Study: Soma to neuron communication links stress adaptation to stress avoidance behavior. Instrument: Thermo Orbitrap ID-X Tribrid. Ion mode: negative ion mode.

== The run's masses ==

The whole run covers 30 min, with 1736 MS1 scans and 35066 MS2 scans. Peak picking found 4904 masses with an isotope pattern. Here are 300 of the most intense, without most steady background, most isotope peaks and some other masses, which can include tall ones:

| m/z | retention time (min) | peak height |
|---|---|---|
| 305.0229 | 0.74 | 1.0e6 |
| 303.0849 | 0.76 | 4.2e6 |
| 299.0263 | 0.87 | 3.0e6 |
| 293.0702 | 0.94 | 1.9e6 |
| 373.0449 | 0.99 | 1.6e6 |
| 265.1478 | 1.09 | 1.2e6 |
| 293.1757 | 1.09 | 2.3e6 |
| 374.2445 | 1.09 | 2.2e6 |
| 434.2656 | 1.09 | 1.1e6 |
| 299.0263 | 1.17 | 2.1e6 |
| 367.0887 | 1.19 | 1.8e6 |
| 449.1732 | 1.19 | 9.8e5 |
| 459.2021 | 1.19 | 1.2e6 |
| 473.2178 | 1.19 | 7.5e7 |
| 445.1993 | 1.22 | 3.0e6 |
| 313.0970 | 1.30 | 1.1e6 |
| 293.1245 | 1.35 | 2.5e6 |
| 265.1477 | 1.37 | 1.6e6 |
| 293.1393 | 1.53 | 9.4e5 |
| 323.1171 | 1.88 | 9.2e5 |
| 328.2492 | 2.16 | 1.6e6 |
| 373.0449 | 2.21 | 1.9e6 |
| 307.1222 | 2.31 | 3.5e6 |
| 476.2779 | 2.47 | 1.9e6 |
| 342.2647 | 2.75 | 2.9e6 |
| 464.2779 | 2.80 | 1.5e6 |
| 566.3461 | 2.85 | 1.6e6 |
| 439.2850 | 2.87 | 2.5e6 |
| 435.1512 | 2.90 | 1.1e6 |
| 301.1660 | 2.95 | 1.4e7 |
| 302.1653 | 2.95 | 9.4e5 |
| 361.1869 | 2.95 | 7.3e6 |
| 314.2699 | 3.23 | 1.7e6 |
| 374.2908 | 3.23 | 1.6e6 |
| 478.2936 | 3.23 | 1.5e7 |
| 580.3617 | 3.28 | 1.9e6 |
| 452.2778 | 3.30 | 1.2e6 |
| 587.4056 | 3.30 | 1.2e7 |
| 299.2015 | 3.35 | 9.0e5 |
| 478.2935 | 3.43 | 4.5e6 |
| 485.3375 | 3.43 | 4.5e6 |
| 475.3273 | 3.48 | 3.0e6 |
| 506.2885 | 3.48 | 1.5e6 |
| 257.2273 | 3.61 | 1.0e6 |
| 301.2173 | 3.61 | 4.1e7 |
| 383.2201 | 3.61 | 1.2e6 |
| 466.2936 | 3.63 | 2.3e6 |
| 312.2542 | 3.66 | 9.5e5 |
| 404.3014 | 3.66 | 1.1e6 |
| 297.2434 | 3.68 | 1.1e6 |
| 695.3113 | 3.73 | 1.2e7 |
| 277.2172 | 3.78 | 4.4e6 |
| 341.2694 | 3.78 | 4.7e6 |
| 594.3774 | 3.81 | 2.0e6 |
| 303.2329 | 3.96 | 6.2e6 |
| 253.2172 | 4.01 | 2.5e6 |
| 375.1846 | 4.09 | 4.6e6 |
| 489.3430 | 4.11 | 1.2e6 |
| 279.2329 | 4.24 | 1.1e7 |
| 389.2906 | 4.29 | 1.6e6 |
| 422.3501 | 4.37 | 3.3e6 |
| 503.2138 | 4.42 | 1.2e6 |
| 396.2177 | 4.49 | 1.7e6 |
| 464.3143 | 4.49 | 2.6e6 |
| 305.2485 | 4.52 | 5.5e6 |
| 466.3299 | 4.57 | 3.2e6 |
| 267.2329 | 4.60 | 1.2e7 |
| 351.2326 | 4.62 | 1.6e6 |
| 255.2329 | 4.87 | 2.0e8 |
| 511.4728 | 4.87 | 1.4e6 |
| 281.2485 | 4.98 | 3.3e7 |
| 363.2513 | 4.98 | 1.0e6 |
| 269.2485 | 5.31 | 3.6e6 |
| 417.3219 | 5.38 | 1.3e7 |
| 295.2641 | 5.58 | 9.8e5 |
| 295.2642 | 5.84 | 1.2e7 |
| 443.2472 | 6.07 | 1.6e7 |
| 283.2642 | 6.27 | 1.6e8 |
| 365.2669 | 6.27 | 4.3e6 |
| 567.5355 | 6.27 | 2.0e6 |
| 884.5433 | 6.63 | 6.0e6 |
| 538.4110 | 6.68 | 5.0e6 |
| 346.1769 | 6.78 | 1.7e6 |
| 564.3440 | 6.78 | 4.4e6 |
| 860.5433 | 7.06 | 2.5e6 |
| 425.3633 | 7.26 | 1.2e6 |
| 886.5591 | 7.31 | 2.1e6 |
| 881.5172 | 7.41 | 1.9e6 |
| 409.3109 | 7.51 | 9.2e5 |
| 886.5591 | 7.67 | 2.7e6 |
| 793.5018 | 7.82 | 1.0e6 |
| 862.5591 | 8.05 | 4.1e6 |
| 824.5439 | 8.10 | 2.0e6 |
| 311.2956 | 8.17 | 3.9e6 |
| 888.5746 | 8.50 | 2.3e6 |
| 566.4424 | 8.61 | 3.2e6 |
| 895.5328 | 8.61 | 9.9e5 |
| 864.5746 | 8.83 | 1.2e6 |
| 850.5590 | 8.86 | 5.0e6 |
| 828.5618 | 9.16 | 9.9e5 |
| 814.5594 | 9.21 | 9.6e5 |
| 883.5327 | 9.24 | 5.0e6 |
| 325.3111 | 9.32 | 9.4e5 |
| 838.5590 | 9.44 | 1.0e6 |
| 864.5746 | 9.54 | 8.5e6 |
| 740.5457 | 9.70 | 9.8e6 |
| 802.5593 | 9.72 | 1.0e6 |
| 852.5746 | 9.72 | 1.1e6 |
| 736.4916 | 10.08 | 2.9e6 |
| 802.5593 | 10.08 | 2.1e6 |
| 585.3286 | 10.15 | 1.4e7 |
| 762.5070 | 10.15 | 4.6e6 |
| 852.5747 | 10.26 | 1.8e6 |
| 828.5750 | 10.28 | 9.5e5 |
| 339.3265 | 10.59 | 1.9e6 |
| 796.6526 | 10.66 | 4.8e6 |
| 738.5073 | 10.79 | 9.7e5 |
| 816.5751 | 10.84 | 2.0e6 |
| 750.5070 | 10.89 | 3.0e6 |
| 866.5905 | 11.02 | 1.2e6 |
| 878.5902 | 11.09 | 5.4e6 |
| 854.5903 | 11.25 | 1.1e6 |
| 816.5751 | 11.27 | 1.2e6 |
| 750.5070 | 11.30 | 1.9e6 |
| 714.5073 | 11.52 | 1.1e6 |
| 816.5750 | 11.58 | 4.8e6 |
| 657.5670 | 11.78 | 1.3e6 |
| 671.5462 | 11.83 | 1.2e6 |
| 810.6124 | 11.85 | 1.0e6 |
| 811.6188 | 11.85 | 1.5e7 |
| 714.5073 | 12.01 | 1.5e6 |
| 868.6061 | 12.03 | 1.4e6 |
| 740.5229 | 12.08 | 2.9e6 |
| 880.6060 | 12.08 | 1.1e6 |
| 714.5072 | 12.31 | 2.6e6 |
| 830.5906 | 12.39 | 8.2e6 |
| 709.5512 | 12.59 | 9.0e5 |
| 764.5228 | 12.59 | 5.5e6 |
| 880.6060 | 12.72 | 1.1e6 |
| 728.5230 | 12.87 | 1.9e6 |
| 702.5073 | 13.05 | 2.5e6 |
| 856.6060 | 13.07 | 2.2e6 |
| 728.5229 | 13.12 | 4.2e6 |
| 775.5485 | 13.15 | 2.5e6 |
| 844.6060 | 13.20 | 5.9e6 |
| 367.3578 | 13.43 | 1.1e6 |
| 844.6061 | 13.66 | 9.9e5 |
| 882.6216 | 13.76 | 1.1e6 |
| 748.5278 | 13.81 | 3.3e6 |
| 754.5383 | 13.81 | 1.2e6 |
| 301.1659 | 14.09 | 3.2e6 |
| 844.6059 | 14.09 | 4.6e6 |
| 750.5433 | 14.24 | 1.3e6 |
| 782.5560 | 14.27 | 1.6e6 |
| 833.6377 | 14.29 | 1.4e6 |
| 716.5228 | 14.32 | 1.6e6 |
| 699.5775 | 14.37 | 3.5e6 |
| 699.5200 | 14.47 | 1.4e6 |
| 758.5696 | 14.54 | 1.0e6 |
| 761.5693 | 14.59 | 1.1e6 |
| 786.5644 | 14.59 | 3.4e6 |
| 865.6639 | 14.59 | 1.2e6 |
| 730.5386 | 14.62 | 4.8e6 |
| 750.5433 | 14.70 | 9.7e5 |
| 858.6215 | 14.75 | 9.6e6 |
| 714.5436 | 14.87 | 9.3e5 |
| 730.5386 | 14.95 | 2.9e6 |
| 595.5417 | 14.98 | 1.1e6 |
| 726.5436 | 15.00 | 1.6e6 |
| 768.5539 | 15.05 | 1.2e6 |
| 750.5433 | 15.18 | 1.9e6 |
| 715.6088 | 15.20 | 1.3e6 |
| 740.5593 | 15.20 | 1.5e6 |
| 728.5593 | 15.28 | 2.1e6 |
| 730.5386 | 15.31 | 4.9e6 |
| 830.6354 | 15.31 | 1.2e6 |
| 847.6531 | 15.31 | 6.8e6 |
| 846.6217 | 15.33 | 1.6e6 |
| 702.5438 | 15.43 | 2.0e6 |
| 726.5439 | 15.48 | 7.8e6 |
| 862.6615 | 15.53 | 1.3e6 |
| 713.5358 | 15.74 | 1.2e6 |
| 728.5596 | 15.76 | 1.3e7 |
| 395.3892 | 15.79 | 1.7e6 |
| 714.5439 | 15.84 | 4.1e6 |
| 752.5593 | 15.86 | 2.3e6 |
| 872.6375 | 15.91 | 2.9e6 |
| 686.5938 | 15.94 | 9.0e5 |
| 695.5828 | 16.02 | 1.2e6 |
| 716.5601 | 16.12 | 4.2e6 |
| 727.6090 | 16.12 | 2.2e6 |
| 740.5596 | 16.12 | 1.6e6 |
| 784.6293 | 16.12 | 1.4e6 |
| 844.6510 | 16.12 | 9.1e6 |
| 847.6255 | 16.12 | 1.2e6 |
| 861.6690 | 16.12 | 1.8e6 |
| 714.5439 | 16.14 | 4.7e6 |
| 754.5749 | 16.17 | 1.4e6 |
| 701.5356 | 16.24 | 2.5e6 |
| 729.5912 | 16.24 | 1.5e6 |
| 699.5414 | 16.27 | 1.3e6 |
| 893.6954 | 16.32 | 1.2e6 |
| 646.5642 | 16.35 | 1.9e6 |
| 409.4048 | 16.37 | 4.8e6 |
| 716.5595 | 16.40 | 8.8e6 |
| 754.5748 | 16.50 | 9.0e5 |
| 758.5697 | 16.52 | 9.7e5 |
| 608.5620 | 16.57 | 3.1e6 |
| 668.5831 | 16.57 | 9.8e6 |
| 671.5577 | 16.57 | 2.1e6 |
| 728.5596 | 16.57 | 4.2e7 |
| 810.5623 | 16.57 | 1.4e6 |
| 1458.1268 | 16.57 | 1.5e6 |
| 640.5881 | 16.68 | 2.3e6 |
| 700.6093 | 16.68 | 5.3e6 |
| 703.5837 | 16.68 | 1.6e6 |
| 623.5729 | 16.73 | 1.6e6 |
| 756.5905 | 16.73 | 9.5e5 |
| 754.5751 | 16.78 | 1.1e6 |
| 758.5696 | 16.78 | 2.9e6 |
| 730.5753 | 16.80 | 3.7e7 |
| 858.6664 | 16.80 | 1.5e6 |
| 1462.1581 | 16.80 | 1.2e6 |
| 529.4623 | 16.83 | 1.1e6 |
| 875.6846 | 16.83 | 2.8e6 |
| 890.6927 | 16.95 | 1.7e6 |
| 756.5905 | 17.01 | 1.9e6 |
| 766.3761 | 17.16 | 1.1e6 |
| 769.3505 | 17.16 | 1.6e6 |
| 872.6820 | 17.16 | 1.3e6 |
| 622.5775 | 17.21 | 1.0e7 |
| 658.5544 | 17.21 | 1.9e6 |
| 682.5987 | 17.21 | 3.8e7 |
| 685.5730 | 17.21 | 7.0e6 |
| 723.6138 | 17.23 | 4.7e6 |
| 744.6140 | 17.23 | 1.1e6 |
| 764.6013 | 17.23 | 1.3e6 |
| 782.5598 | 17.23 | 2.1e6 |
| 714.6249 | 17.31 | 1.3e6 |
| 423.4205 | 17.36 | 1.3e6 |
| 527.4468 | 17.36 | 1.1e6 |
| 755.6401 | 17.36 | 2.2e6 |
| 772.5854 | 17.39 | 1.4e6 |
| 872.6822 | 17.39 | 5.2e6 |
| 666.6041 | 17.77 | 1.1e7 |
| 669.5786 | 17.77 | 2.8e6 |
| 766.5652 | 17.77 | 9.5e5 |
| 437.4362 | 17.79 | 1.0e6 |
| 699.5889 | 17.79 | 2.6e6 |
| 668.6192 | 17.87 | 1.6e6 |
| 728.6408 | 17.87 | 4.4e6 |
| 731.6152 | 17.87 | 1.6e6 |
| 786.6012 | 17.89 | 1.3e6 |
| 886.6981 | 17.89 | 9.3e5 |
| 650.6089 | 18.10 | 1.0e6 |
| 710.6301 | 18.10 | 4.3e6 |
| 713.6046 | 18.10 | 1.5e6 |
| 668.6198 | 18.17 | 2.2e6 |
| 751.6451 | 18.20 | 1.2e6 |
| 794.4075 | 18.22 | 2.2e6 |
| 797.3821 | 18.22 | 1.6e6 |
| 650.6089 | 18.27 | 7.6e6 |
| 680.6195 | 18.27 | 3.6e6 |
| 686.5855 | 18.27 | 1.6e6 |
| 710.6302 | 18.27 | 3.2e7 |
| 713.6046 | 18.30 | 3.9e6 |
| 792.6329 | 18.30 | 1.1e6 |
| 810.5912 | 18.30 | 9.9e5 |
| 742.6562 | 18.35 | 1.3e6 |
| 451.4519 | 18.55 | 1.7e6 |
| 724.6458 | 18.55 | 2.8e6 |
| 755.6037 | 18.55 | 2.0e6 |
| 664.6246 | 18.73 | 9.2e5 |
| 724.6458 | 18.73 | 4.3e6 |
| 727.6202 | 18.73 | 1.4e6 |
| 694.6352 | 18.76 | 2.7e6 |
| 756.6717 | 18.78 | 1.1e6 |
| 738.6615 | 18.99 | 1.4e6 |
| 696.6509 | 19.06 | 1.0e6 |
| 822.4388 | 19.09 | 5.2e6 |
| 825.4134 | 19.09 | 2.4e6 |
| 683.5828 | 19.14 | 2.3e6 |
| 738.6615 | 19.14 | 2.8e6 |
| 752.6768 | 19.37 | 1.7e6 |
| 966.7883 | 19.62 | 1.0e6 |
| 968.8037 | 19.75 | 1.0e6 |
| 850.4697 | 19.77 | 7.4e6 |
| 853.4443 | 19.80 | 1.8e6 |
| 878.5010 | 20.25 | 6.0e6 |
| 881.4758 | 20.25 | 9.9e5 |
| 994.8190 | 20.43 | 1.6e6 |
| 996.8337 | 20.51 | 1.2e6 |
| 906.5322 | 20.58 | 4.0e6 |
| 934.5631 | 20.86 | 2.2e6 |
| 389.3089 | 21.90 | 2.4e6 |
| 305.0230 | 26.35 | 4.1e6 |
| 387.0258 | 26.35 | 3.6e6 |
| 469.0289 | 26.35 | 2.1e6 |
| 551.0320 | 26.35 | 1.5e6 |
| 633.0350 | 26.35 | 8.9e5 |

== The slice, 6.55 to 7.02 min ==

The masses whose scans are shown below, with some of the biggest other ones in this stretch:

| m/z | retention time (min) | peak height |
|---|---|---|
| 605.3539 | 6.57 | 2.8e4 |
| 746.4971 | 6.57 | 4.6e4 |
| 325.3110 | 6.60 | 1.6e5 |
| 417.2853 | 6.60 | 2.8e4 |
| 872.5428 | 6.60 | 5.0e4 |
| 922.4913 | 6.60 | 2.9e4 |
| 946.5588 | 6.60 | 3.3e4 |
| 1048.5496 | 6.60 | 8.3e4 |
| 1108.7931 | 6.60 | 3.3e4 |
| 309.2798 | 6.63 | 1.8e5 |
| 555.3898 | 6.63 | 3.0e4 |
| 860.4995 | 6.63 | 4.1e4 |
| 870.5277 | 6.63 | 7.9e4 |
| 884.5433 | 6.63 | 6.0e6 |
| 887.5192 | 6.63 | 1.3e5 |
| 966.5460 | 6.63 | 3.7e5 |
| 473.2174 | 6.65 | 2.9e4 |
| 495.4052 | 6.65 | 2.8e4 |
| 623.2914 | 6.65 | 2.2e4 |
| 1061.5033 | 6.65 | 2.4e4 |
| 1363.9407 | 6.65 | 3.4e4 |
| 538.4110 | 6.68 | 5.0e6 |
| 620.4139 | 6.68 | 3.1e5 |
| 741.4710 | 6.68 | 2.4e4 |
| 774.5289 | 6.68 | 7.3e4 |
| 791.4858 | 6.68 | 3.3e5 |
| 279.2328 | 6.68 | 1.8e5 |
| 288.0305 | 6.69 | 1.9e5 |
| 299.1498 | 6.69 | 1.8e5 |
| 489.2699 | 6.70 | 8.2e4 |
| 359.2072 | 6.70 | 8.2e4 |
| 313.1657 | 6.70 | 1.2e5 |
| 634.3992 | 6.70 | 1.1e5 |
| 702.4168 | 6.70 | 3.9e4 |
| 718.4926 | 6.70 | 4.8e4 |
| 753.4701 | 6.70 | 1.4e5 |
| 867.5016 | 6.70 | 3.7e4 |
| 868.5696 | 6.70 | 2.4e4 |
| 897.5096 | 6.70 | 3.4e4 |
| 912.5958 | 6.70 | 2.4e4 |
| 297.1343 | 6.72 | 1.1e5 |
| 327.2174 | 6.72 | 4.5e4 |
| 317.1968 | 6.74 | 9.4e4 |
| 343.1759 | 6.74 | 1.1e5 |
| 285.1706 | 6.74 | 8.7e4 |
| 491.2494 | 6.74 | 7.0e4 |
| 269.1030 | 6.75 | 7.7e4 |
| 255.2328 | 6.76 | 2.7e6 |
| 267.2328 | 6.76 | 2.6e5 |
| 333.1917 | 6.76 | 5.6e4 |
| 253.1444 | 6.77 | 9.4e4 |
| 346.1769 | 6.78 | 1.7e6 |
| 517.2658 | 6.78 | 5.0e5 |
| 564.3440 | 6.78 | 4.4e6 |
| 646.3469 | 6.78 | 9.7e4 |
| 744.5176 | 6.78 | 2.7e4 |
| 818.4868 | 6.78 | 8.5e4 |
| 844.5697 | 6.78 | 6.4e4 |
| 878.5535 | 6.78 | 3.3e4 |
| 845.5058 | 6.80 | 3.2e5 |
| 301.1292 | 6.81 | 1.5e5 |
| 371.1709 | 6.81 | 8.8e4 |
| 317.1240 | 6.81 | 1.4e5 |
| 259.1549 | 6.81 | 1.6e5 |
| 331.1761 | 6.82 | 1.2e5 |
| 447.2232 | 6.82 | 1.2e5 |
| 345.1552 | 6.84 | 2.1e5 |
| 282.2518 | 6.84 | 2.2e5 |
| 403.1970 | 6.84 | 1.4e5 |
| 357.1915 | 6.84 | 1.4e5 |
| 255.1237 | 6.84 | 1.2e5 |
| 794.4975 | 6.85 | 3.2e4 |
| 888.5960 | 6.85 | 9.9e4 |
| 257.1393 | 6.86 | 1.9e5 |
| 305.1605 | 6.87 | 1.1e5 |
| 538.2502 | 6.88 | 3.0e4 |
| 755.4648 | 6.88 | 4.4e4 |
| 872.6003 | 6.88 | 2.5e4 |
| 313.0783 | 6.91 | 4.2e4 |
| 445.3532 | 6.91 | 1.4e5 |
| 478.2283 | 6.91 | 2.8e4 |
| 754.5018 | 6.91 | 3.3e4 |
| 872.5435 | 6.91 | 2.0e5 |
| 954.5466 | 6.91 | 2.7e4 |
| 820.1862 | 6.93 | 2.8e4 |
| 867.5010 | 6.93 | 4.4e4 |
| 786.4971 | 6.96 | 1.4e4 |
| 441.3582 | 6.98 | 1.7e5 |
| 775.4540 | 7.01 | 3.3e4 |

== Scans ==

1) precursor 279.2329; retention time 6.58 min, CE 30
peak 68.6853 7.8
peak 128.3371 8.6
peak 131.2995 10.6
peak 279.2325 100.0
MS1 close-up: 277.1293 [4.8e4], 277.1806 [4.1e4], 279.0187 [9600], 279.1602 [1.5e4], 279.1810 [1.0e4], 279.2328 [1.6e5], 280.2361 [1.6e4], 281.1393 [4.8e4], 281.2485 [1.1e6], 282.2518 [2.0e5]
Tentative composition C18H31O2-. May be an in-source fragment.

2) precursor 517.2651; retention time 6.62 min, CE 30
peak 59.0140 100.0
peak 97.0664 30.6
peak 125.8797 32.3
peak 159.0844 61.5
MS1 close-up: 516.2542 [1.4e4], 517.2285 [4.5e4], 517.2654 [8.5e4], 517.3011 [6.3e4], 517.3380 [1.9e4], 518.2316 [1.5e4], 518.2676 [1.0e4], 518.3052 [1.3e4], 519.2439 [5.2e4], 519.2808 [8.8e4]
Tentative composition C25H41O11-. Another ion of the same compound would help confirm this. The spectrum may be mixed.
Fragment ions: 97.0664 C6H9O-; 59.0140 C2H3O2-

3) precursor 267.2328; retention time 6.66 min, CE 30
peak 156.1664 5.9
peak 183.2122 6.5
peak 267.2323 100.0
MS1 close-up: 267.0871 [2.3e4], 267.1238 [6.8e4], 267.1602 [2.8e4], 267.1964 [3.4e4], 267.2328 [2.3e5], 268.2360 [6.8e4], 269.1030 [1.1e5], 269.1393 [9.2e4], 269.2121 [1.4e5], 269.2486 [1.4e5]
Ion formula C17H31O2-; adduct and structure open. This scan alone may not settle the call.
Fragment ions: 267.2323 C17H31O2- (precursor); 183.2122 C13H27- loss of C4H4O2

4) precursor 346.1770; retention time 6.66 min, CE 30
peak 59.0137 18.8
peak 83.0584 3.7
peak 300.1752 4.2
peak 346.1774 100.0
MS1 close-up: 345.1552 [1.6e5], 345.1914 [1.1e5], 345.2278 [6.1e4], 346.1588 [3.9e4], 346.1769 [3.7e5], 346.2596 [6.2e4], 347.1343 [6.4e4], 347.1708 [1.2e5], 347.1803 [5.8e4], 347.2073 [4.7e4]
C18H24N3O4-; most likely C18H25N3O4 as [M-H]-. No structure assigned.
Fragment ions: 346.1774 C18H24N3O4- (precursor); 59.0137 C2H3O2-

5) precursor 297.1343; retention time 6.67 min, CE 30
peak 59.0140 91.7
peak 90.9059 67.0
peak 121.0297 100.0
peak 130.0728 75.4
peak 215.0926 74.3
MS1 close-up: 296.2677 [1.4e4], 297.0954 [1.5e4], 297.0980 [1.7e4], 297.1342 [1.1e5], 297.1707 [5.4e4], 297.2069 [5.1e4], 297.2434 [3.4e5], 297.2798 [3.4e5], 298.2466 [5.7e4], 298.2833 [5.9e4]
Tentative composition C15H21O6-. The spectrum may be mixed.
Fragment ions: 215.0926 C10H15O5- loss of C5H6O; 121.0297 C7H5O2-; 59.0140 C2H3O2-

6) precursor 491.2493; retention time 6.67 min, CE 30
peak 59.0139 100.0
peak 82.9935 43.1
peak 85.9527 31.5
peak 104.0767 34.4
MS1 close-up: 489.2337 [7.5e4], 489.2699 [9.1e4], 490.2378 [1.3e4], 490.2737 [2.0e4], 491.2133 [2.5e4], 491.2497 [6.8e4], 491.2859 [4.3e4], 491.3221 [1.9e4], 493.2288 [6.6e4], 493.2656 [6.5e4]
Tentative composition C23H39O11-. Another ion of the same compound would help confirm this. Some main peaks are unassigned, so the spectrum may be mixed. The spectrum may be mixed.

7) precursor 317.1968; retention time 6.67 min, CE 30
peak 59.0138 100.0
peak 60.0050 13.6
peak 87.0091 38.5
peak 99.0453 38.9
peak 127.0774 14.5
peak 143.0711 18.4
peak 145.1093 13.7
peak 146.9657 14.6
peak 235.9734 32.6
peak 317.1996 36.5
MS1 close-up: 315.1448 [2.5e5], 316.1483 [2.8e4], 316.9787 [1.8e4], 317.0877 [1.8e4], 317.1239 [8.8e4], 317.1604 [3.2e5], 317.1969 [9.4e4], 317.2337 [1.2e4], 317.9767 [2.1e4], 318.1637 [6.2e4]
Tentative composition C16H29O6-. The spectrum may be mixed.
Fragment ions: 317.1996 C16H29O6- (precursor); 143.0711 C7H11O3-; 127.0774 C7H11O2-; 99.0453 C5H7O2-; 87.0091 C3H3O3-; 59.0138 C2H3O2-

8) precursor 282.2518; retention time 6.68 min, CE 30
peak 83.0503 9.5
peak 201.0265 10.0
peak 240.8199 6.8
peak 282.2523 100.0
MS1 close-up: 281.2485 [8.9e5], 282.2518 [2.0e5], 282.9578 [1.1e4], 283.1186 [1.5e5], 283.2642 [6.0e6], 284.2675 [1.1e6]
Ion formula C18H33O2-; adduct and structure open. What was isolated is the M+1 isotope of that ion.

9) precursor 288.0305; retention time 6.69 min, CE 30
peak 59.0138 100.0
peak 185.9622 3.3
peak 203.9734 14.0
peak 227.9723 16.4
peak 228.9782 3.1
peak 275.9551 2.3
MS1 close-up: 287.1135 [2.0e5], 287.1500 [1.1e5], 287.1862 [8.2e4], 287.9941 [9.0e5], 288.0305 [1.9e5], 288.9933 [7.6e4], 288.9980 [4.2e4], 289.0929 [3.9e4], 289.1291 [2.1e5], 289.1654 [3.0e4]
Candidate ion formulas, none certain: C11H12Cl2N3O2-, score 0.20. The spectrum may be mixed.

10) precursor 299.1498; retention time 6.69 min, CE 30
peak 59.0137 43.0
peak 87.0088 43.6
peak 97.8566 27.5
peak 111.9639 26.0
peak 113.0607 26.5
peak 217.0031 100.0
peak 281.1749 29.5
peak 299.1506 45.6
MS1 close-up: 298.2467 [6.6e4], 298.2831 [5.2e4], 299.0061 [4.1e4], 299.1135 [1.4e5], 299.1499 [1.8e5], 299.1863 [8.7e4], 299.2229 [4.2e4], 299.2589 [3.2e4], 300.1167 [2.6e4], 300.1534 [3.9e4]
Ion formula C15H23O6-; adduct and structure open. This scan alone may not settle the call. The spectrum may be mixed.

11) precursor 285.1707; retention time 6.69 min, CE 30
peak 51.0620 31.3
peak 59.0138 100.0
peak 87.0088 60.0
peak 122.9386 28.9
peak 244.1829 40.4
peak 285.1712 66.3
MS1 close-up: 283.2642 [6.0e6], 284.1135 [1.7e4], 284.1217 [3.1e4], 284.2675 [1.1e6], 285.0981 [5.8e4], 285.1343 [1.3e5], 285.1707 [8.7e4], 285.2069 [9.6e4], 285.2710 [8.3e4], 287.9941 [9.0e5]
Tentative composition C15H25O5-. The spectrum may be mixed.
Fragment ions: 285.1712 C15H25O5- (precursor); 87.0088 C3H3O3-; 59.0138 C2H3O2-

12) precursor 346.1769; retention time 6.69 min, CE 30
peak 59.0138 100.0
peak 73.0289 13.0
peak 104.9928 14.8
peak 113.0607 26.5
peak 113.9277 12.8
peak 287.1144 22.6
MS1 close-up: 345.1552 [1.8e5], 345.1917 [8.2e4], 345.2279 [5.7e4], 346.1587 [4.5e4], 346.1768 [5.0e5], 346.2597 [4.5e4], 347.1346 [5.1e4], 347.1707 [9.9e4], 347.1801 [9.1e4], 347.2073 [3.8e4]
Tentative composition C18H24N3O4-.
Fragment ions: 113.0607 C6H9O2-; 73.0289 C3H5O2-; 59.0138 C2H3O2-

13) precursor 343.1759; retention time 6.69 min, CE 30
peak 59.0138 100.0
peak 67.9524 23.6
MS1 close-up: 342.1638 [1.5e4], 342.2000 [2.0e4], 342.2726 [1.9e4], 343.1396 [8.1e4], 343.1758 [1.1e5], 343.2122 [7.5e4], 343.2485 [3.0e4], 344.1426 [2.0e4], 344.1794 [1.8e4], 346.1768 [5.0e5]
Ion formula C17H27O7-; adduct and structure open. This scan alone may not settle the call. The spectrum may be mixed.
Fragment ions: 59.0138 C2H3O2-

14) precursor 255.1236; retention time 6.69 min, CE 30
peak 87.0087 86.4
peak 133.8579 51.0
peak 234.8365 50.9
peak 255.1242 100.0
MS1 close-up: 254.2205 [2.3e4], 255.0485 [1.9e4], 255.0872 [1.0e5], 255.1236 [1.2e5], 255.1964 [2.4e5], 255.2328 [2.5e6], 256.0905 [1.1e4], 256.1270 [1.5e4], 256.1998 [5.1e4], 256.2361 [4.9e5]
Tentative composition C13H19O5-. The spectrum may be mixed.

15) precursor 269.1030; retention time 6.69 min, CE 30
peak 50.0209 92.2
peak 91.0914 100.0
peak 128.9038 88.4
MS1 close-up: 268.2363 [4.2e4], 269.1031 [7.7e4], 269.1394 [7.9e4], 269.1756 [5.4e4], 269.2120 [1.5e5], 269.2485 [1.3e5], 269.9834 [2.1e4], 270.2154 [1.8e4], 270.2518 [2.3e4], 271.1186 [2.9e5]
Ion formula C13H17O6-; adduct and structure open. This scan alone may not settle the call. The spectrum may be mixed.

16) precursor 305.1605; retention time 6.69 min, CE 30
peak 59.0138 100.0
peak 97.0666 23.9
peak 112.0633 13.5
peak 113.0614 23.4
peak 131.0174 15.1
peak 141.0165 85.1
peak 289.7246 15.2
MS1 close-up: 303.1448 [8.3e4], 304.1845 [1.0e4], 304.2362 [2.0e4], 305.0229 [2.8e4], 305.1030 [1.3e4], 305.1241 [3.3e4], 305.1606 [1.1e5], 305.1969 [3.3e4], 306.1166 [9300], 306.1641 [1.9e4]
Ion formula C14H25O7-; adduct and structure open. This scan alone may not settle the call.
Fragment ions: 113.0614 C6H9O2-; 97.0666 C6H9O-; 59.0138 C2H3O2-

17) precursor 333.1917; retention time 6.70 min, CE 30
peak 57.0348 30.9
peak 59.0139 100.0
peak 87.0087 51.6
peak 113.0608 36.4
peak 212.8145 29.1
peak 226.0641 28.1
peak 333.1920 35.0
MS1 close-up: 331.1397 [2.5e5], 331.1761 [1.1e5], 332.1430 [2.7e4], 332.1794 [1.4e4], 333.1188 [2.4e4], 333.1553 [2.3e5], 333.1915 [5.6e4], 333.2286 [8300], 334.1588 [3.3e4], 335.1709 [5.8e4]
Ion formula C16H29O7-; adduct and structure open. This scan alone may not settle the call. The spectrum may be mixed.
Fragment ions: 333.1920 C16H29O7- (precursor); 113.0608 C6H9O2-; 87.0087 C3H3O3-; 59.0139 C2H3O2-; 57.0348 C3H5O-

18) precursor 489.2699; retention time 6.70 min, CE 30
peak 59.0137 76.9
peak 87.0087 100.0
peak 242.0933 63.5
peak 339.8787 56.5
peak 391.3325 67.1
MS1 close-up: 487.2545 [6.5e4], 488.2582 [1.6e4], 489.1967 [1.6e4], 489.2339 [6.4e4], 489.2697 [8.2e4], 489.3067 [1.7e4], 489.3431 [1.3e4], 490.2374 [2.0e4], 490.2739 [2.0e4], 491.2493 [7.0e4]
Tentative composition C24H41O10-. The spectrum may be mixed.

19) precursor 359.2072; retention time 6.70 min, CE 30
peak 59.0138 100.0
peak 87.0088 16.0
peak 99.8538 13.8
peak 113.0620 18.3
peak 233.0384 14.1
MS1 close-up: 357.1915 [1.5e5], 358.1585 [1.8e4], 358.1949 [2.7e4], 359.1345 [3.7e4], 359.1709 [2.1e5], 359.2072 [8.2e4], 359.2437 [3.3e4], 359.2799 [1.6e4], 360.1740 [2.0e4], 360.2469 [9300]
Tentative composition C18H31O7-. The spectrum may be mixed.
Fragment ions: 87.0088 C3H3O3-; 59.0138 C2H3O2-

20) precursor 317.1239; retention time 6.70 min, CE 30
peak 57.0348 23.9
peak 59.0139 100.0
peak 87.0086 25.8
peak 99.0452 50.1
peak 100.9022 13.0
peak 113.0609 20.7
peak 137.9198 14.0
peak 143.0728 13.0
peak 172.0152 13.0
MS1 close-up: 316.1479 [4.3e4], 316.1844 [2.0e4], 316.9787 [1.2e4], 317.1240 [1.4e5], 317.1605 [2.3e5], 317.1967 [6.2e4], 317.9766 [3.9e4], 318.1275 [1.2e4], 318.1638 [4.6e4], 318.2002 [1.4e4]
Tentative composition C14H21O8-. The spectrum may be mixed.
Fragment ions: 113.0609 C6H9O2-; 99.0452 C5H7O2-; 87.0086 C3H3O3-; 59.0139 C2H3O2-; 57.0348 C3H5O-

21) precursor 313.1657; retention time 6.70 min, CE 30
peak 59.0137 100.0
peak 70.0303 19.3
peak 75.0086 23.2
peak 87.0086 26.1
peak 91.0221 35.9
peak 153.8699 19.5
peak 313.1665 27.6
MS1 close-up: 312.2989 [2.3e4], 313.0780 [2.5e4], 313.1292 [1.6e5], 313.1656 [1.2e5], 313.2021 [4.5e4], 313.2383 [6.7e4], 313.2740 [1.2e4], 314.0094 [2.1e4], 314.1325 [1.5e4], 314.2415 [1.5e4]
Tentative composition C16H25O6-. This scan alone may not settle the call. The spectrum may be mixed.
Fragment ions: 313.1665 C16H25O6- (precursor); 87.0086 C3H3O3-; 75.0086 C2H3O3-; 59.0137 C2H3O2-

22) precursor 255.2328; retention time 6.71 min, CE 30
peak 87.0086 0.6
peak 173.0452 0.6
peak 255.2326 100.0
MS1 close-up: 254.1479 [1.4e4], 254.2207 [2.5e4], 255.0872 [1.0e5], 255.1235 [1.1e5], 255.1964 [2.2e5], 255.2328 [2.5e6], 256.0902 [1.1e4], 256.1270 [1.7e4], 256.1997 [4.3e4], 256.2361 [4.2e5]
Ion formula C16H31O2-; adduct and structure open. This scan alone may not settle the call.

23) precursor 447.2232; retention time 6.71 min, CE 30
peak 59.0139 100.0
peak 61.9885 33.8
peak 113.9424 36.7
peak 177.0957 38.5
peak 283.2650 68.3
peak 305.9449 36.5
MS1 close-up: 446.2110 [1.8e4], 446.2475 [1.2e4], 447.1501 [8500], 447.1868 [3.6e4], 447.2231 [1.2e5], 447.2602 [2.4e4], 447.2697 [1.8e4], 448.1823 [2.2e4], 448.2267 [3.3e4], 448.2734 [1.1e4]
Tentative composition C21H35O10-. This scan alone may not settle the call.
Fragment ions: 59.0139 C2H3O2-

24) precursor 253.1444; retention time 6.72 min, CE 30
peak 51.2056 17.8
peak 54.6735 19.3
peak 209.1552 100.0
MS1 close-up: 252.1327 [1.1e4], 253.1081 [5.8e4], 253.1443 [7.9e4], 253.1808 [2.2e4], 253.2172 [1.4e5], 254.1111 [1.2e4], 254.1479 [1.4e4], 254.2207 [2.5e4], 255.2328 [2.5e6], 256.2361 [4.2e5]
C14H21O4-; most likely C14H22O4 as [M-H]-. No structure assigned. This scan alone may not settle the call. The spectrum may be mixed.
Candidates for C14H22O4 [M-H]-, with the chance of each: C=C1C(=O)OC(CCCCCCCC)C1C(=O)O: 0.23; 4-methyl-2-octyl-5-oxo-2H-furan-3-carboxylic acid, CCCCCCCCC1OC(=O)C(C)=C1C(=O)O: 0.03; none of these: 0.74
Fragment ions: 209.1552 C13H21O2- loss of CO2

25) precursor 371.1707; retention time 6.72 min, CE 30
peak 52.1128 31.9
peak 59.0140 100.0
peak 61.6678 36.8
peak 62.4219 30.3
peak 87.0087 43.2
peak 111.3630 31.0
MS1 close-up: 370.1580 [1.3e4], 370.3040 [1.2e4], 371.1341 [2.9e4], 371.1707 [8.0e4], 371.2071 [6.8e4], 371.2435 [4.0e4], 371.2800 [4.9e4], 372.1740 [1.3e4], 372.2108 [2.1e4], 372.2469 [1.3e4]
Ion formula C18H27O8-; adduct and structure open. The spectrum may be mixed.
Fragment ions: 87.0087 C3H3O3-; 59.0140 C2H3O2-

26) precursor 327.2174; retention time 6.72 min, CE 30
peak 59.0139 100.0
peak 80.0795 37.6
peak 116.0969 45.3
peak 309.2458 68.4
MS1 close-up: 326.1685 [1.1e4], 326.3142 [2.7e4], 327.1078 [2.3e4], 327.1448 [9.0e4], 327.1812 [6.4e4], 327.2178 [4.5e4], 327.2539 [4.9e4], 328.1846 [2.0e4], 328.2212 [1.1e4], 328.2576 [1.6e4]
Ion formula C18H31O5-; adduct and structure open. This scan alone may not settle the call. The spectrum may be mixed.

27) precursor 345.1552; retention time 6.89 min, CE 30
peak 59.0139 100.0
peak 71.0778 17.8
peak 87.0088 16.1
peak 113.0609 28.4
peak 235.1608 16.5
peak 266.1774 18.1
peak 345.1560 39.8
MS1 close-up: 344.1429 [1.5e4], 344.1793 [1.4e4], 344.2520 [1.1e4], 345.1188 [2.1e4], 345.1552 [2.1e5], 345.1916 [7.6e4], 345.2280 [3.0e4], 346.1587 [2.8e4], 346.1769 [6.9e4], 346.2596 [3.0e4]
Ion formula C16H25O8-; adduct and structure open.
Fragment ions: 345.1560 C16H25O8- (precursor); 113.0609 C6H9O2-; 87.0088 C3H3O3-; 59.0139 C2H3O2-

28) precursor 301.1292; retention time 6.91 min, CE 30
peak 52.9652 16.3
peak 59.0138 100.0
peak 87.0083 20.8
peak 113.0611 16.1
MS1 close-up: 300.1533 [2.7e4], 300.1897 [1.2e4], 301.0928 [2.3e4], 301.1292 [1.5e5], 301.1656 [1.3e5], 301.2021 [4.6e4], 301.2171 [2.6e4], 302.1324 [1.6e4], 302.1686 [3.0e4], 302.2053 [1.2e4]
Ion formula C14H21O7-; adduct and structure open.
Fragment ions: 113.0611 C6H9O2-; 87.0083 C3H3O3-; 59.0138 C2H3O2-

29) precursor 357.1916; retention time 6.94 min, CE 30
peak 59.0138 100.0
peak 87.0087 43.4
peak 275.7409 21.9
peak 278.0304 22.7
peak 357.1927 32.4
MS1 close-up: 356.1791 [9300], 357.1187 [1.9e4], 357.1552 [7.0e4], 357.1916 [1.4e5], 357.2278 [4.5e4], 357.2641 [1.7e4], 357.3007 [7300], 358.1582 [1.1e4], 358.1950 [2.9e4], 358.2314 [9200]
Ion formula C18H29O7-; adduct and structure open.
Fragment ions: 357.1927 C18H29O7- (precursor); 87.0087 C3H3O3-; 59.0138 C2H3O2-

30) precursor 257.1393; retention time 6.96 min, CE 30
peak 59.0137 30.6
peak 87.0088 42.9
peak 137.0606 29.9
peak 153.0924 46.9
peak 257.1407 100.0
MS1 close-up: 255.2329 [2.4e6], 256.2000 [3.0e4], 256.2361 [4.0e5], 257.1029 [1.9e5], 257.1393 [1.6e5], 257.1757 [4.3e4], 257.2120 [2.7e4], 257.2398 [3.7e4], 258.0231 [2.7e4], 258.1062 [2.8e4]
Ion formula C13H21O5-; adduct and structure open.
Fragment ions: 257.1407 C13H21O5- (precursor); 153.0924 C9H13O2-; 137.0606 C8H9O2-; 87.0088 C3H3O3-; 59.0137 C2H3O2-

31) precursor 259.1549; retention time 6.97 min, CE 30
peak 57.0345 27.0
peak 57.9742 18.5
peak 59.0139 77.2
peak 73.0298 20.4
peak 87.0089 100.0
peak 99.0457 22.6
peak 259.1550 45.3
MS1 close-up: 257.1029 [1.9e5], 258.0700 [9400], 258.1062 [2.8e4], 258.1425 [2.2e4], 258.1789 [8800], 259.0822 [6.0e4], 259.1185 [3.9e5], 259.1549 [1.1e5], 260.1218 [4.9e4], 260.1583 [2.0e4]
Ion formula C13H23O5-; adduct and structure open.
Fragment ions: 259.1550 C13H23O5- (precursor); 99.0457 C5H7O2-; 87.0089 C3H3O3-; 73.0298 C3H5O2-; 59.0139 C2H3O2-; 57.0345 C3H5O-

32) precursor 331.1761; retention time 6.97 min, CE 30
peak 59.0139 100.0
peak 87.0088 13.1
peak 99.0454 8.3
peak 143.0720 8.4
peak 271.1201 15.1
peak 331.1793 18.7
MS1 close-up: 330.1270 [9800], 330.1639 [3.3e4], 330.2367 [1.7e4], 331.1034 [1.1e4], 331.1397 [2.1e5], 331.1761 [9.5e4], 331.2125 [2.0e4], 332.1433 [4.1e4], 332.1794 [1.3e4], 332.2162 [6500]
Ion formula C16H27O7-; adduct and structure open.
Fragment ions: 331.1793 C16H27O7- (precursor); 143.0720 C7H11O3-; 99.0454 C5H7O2-; 87.0088 C3H3O3-; 59.0139 C2H3O2-

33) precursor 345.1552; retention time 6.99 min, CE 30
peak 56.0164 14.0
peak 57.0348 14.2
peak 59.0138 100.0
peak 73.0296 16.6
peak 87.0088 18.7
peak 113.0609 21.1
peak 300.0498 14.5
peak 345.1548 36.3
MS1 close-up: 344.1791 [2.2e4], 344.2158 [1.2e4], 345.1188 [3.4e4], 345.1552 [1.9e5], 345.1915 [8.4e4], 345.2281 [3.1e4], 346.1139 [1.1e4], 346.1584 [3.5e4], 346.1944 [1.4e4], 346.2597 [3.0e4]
Ion formula C16H25O8-; adduct and structure open.
Fragment ions: 345.1548 C16H25O8- (precursor); 113.0609 C6H9O2-; 87.0088 C3H3O3-; 73.0296 C3H5O2-; 59.0138 C2H3O2-; 57.0348 C3H5O-

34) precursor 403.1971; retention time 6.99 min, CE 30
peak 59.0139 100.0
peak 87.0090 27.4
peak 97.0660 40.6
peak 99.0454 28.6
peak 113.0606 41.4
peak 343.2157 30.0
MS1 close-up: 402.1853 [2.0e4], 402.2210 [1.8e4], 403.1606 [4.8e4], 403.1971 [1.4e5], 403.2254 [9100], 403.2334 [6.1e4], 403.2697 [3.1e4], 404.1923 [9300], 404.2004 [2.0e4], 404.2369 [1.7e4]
Ion formula C19H31O9-; adduct and structure open.
Fragment ions: 113.0606 C6H9O2-; 99.0454 C5H7O2-; 97.0660 C6H9O-; 87.0090 C3H3O3-; 59.0139 C2H3O2-

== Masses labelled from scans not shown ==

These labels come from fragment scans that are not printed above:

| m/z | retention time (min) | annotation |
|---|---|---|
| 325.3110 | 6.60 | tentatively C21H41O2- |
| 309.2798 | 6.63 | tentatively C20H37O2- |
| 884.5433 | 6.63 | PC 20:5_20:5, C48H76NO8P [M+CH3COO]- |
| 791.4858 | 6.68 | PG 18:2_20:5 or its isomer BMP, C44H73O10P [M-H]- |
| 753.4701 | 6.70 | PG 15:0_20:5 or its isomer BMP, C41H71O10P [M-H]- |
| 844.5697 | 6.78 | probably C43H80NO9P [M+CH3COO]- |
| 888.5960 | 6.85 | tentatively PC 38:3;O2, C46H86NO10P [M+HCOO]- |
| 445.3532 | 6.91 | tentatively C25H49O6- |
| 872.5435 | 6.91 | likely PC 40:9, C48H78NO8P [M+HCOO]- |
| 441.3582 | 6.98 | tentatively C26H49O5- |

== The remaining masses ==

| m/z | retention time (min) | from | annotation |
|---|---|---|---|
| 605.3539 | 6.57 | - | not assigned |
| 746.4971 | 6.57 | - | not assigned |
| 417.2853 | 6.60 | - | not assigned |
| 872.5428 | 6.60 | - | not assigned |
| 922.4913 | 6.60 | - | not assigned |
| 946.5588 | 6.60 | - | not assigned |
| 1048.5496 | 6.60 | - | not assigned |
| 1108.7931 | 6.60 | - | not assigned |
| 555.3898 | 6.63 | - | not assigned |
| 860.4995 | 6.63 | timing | probably [M+Cl]- of the molecule that gives 884.5433 (PC 20:5_20:5) |
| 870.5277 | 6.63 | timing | probably [M+HCOO]- of the molecule that gives 884.5433 (PC 20:5_20:5) |
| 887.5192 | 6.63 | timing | probably [M+NO3]- of the molecule that gives 884.5433 (PC 20:5_20:5) |
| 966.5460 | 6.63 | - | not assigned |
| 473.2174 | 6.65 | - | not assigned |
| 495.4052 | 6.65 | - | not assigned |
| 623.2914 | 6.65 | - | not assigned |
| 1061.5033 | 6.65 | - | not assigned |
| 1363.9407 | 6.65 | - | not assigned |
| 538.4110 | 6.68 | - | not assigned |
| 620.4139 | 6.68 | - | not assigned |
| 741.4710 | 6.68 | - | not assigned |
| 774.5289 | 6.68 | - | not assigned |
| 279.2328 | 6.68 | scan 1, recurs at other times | tentatively C18H31O2- (perhaps background, or a peak's tail) |
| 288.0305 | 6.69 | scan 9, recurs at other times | not assigned (perhaps background, or a peak's tail) |
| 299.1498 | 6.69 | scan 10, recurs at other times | probably C15H23O6- (the spectrum may be mixed) (perhaps background, or a peak's tail) |
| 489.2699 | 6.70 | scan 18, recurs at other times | tentatively C24H41O10- (the spectrum may be mixed) (perhaps background, or a peak's tail) |
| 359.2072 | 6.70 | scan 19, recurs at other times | tentatively C18H31O7- (the spectrum may be mixed) (perhaps background, or a peak's tail) |
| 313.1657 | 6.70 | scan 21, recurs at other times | tentatively C16H25O6- (the spectrum may be mixed) (perhaps background, or a peak's tail) |
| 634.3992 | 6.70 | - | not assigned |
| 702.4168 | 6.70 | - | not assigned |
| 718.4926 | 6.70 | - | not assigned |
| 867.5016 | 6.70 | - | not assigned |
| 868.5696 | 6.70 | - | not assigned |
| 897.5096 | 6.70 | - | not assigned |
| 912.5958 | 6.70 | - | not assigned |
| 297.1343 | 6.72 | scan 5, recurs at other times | tentatively C15H21O6- (the spectrum may be mixed) (perhaps background, or a peak's tail) |
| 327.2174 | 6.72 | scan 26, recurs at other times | probably C18H31O5- (the spectrum may be mixed) (perhaps background, or a peak's tail) |
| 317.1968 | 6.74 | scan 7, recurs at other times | tentatively C16H29O6- (the spectrum may be mixed) (perhaps background, or a peak's tail) |
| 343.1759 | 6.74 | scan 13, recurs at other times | probably C17H27O7- (the spectrum may be mixed) (perhaps background, or a peak's tail) |
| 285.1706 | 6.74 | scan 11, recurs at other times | tentatively C15H25O5- (the spectrum may be mixed) (perhaps background, or a peak's tail) |
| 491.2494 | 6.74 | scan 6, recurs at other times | tentatively C23H39O11- (the spectrum may be mixed) (perhaps background, or a peak's tail) |
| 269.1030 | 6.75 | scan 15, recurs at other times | probably C13H17O6- (the spectrum may be mixed) (perhaps background, or a peak's tail) |
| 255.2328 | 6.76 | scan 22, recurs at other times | probably C16H31O2- (perhaps background, or a peak's tail) |
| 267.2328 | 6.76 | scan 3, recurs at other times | probably C17H31O2- (perhaps background, or a peak's tail) |
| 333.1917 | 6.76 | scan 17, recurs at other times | probably C16H29O7- (the spectrum may be mixed) (perhaps background, or a peak's tail) |
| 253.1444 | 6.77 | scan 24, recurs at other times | probably C14H22O4 [M-H]- (the spectrum may be mixed) (perhaps background, or a peak's tail) |
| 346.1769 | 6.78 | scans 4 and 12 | probably C18H25N3O4 [M-H]- |
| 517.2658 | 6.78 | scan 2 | tentatively C25H41O11- (the spectrum may be mixed) |
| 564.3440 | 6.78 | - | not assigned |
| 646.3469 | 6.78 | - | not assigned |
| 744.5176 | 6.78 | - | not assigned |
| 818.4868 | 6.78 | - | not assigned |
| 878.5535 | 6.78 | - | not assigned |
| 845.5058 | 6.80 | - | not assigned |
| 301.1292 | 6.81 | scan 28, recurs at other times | C14H21O7- (perhaps background, or a peak's tail) |
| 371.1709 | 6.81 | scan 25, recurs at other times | C18H27O8- (the spectrum may be mixed) (perhaps background, or a peak's tail) |
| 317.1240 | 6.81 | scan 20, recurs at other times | tentatively C14H21O8- (the spectrum may be mixed) (perhaps background, or a peak's tail) |
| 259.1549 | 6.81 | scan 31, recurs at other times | C13H23O5- (perhaps background, or a peak's tail) |
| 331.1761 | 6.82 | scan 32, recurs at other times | C16H27O7- (perhaps background, or a peak's tail) |
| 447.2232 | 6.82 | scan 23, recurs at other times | tentatively C21H35O10- (perhaps background, or a peak's tail) |
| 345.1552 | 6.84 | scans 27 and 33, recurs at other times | C16H25O8- (perhaps background, or a peak's tail) |
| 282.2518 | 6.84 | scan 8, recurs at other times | perhaps an isotope peak of C18H33O2- (perhaps background, or a peak's tail) |
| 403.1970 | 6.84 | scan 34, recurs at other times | C19H31O9- (perhaps background, or a peak's tail) |
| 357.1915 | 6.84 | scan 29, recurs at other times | C18H29O7- (perhaps background, or a peak's tail) |
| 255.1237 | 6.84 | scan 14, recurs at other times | tentatively C13H19O5- (the spectrum may be mixed) (perhaps background, or a peak's tail) |
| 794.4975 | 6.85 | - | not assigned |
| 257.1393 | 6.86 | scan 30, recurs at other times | C13H21O5- (perhaps background, or a peak's tail) |
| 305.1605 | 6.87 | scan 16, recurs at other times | probably C14H25O7- (perhaps background, or a peak's tail) |
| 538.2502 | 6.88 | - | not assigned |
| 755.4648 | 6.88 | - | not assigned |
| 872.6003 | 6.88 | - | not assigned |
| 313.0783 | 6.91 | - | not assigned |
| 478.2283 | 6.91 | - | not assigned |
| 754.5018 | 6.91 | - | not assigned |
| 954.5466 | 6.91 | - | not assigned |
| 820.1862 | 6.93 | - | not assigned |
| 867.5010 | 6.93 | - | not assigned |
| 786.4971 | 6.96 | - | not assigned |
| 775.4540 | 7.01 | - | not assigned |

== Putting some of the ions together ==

- At 6.63 min, 4 masses probably come from one molecule, PC 20:5_20:5 (C48H76NO8P): 884.5433 [M+CH3COO]-, 870.5277 [M+HCOO]-, 860.4995 [M+Cl]- and 887.5192 [M+NO3]-.